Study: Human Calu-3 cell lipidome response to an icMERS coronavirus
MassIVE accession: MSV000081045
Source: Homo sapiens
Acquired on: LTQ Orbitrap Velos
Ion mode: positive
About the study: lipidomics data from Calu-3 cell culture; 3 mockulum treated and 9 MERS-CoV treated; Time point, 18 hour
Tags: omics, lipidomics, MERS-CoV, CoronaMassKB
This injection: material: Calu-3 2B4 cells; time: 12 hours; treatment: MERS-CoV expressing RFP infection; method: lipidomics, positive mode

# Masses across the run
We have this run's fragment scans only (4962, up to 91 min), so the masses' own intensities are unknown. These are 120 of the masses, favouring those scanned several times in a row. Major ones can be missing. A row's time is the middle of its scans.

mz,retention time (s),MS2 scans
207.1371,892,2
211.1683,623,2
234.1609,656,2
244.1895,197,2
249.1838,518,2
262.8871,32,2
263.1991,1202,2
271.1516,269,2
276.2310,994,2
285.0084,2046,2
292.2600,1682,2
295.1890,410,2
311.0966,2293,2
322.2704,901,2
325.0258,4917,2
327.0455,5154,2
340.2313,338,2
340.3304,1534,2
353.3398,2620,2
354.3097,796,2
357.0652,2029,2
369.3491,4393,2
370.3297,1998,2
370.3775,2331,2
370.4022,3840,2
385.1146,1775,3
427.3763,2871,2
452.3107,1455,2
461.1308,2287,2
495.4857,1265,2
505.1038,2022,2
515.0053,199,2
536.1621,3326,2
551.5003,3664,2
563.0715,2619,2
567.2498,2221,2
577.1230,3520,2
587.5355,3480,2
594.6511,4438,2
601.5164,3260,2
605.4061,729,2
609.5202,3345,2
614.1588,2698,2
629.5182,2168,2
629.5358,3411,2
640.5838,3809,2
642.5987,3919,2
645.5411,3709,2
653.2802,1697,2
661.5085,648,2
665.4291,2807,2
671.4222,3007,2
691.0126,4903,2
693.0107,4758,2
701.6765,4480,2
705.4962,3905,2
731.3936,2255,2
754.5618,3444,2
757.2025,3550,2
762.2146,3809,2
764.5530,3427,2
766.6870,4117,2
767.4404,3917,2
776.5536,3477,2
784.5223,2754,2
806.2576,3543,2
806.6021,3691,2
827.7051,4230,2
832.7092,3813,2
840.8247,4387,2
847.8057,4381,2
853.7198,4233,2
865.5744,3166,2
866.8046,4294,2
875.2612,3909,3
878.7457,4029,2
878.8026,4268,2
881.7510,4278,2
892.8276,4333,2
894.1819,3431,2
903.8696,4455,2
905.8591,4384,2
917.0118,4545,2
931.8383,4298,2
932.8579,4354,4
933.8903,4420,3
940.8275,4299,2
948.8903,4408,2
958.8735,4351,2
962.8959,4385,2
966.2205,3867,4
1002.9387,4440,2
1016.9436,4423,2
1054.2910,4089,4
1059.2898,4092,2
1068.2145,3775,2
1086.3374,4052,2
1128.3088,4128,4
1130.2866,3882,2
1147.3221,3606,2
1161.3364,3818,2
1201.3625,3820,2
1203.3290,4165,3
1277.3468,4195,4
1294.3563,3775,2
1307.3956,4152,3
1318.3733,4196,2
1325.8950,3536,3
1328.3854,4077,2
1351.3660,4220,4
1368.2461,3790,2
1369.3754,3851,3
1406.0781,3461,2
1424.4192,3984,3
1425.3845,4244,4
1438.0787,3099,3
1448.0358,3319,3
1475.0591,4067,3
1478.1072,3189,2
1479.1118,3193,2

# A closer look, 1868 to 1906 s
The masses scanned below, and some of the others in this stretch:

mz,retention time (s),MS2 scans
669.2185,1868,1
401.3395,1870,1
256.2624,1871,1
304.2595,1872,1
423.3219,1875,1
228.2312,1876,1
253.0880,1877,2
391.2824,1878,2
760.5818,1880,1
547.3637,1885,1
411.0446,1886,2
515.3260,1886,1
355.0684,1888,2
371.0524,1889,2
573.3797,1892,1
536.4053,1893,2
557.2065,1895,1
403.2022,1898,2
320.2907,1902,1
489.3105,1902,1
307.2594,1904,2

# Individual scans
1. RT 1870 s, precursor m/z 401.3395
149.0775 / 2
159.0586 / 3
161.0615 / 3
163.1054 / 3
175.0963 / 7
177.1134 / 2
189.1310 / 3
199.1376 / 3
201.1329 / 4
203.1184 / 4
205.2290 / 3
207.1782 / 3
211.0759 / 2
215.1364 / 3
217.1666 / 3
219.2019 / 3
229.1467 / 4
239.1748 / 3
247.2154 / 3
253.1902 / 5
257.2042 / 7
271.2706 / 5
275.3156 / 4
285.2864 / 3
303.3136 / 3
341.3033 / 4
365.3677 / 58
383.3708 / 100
Best ion formula, uncertain: C27H45O2+. A better scan would help confirm this. Much of the strong signal is not assigned to this ion.

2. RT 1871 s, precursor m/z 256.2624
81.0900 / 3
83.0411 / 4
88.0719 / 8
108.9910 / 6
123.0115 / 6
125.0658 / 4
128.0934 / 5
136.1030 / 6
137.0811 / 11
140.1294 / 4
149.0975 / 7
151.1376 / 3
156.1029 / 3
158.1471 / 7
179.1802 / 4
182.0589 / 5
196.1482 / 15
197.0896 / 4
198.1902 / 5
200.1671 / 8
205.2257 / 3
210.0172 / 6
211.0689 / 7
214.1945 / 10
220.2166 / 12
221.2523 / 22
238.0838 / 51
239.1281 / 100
Best ion formula, uncertain: C16H34NO+. Much of the strong signal is not assigned to this ion.

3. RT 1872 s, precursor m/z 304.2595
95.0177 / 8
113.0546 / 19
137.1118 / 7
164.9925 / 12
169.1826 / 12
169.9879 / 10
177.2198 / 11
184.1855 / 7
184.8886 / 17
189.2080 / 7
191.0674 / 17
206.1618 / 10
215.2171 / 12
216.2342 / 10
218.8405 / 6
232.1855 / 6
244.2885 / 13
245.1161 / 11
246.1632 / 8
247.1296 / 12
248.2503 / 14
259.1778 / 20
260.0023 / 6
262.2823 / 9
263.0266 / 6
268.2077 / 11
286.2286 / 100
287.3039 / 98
Ion formula C18H35NNaO+; adduct and structure open. This ion alone may not settle the call.

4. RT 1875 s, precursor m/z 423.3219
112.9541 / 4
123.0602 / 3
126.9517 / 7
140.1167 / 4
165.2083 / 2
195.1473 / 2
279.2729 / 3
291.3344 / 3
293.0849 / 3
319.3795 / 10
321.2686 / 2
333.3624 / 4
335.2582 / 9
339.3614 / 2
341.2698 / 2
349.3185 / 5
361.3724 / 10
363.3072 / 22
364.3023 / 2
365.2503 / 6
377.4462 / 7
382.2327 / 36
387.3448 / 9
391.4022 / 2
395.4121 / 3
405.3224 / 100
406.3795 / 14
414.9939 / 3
Best ion formula, uncertain: C27H44NaO2+. This ion alone may not settle the call. Much of the strong signal is not assigned to this ion.

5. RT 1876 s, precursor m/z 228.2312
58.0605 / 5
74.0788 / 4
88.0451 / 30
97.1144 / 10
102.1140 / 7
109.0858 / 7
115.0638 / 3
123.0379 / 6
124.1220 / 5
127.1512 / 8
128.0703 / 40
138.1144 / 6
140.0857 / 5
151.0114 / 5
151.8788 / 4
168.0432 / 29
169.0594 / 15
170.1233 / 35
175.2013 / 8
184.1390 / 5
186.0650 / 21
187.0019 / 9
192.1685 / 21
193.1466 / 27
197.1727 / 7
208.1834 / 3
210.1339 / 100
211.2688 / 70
Best ion formula, uncertain: C14H30NO+. A better scan would help confirm this. Much of the strong signal is not assigned to this ion.

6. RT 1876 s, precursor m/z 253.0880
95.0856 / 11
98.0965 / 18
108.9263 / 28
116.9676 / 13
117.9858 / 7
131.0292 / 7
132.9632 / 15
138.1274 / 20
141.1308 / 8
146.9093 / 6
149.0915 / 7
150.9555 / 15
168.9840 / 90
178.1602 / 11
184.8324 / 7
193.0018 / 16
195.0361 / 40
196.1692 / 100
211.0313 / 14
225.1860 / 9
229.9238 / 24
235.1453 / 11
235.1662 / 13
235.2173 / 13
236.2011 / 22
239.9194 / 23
Low-mass fragments fit 95.0856 C7H11+.

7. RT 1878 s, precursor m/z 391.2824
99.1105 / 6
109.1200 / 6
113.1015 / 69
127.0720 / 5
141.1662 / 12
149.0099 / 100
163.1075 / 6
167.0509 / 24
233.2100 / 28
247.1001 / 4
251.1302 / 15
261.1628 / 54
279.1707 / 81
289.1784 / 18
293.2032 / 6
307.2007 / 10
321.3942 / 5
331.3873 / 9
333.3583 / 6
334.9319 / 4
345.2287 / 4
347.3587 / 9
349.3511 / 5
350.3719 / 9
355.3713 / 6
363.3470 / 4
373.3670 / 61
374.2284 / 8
Best ion formula, uncertain: C24H39O4+. Much of the strong signal is not assigned to this ion.

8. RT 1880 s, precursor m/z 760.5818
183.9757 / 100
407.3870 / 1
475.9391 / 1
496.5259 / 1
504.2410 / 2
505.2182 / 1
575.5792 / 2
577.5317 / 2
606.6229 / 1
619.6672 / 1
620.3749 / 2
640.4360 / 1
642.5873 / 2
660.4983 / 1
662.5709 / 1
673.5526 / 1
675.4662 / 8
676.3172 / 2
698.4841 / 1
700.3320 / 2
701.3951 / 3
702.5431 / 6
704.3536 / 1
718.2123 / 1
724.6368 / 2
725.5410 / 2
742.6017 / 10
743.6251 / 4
A weak lead: PC 34:1, C42H83NO8P, [M]+. Estimated probability 0.56.
Annotated peaks: 702.5431 C39H77NO7P+ loss of C3H6O

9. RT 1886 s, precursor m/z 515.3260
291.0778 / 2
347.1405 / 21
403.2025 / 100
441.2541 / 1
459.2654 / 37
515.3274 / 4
Ion C31H48O4P+, likely [M+H]+ of C31H47O4P; structure open. Estimated probability 0.85.
Annotated peaks: 515.3274 precursor; 459.2654 C27H40O4P+ loss of C4H8; 403.2025 C23H32O4P+; 347.1405 C19H24O4P+

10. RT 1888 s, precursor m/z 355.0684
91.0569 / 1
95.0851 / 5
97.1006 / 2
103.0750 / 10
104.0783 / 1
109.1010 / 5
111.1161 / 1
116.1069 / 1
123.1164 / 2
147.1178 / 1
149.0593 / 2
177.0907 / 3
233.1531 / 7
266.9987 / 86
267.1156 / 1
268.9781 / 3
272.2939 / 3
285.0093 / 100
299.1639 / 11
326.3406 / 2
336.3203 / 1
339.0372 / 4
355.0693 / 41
Likely siloxane background ion. Estimated probability 0.95.

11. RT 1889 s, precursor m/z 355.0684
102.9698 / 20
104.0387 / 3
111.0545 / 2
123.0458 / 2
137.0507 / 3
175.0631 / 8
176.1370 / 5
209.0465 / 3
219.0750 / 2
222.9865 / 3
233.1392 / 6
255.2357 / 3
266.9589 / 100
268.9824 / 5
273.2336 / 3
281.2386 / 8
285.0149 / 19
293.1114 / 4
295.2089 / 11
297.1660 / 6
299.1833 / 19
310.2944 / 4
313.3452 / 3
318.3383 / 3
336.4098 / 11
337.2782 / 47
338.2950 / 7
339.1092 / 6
Likely siloxane background ion. A better scan would help confirm this. Estimated probability 0.93.

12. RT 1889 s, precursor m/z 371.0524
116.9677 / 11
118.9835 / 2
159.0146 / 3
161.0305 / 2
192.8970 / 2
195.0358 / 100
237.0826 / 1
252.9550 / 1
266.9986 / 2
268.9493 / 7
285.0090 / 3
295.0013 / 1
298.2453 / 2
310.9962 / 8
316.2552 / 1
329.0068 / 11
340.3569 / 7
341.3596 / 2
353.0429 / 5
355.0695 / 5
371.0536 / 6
Likely metal adduct ion. A better scan would help confirm this. Estimated probability 0.76.

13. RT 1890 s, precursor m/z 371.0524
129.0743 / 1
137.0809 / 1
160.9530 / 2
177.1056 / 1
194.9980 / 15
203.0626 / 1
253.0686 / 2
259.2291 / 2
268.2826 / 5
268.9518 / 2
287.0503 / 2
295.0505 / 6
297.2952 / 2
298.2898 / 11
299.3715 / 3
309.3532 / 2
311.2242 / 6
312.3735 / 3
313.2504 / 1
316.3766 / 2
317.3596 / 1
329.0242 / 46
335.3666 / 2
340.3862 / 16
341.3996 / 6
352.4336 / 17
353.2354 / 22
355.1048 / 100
Likely metal adduct ion. A better scan would help confirm this. Estimated probability 0.76.

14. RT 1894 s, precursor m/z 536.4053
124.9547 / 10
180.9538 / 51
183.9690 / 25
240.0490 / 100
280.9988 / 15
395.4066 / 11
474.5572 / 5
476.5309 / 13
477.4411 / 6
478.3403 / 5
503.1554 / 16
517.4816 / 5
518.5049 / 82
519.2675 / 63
Ion formula C28H59NO6P+; adduct and structure open. A better scan would help confirm this.

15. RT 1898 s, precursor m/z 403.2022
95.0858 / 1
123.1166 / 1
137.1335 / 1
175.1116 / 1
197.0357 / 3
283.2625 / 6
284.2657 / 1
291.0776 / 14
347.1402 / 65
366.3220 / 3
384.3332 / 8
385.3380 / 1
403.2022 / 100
Best ion formula, uncertain: C23H32O4P+. Estimated probability 0.60.
Annotated peaks: 403.2022 precursor; 347.1402 C19H24O4P+ loss of C4H8; 291.0776 C15H16O4P+; 197.0357 C9H10O3P+
Ranked candidates for C23H31O4P [M+H]+: Cc1cc2c(c(C(C)(C)C)c1)OP(=O)(O)Oc1c(cc(C)cc1C(C)(C)C)C2, p=0.26; not listed, p=0.74

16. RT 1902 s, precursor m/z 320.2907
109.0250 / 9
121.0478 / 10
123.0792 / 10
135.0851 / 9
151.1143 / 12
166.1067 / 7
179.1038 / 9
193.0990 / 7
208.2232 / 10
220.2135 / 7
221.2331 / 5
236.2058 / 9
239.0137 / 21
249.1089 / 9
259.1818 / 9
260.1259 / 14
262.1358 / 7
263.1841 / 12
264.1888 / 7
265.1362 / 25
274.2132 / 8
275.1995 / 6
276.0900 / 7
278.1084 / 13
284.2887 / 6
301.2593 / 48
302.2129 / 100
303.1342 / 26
Best ion formula, uncertain: C19H39NNaO+. This ion alone may not settle the call. Much of the strong signal is not assigned to this ion.

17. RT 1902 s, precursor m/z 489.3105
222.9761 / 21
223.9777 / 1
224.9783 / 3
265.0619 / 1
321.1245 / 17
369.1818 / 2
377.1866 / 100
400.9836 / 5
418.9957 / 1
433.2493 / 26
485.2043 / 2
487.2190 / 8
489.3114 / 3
Ion C29H46O4P+, likely [M+H]+ of C29H45O4P; structure open. Estimated probability 0.90.
Annotated peaks: 489.3114 precursor; 433.2493 C25H38O4P+ loss of C4H8; 377.1866 C21H30O4P+; 321.1245 C17H22O4P+
Ranked candidates for C29H45O4P [M+H]+: bis(2,4-ditert-butylphenyl) methyl phosphate, COP(=O)(Oc1ccc(C(C)(C)C)cc1C(C)(C)C)Oc1ccc(C(C)(C)C)cc1C(C)(C)C, p=0.37; not listed, p=0.63

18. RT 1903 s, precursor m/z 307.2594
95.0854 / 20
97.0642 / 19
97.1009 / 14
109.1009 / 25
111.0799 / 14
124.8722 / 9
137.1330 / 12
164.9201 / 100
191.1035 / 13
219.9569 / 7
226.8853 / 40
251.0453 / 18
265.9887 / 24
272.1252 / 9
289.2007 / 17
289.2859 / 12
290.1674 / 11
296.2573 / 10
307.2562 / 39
Best ion formula, uncertain: C18H36NaO2+.

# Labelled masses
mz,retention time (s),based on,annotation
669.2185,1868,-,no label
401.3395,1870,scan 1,tentatively C27H45O2+ (the spectrum may be mixed)
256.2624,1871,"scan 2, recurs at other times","tentatively C16H34NO+ (the spectrum may be mixed) (perhaps background, or a peak's tail)"
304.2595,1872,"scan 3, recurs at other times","probably C18H35NNaO+ (perhaps background, or a peak's tail)"
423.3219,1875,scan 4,tentatively C27H44NaO2+ (the spectrum may be mixed)
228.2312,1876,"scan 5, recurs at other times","tentatively C14H30NO+ (the spectrum may be mixed) (perhaps background, or a peak's tail)"
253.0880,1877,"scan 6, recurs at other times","no label (perhaps background, or a peak's tail)"
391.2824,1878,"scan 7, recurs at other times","tentatively C24H39O4+ (the spectrum may be mixed) (perhaps background, or a peak's tail)"
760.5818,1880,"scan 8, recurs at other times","tentatively PC 34:1, C42H83NO8P [M]+ (perhaps background, or a peak's tail)"
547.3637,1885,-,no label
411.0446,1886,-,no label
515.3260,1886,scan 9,probably C31H47O4P [M+H]+
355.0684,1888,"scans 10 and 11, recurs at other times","probably a siloxane background ion (perhaps background, or a peak's tail)"
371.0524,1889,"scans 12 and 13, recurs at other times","probably a metal adduct ion (perhaps background, or a peak's tail)"
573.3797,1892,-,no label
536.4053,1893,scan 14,probably C28H59NO6P+
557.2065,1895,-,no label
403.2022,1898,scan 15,tentatively C23H32O4P+
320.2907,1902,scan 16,tentatively C19H39NNaO+ (the spectrum may be mixed)
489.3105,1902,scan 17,probably C29H45O4P [M+H]+
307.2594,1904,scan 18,tentatively C18H36NaO2+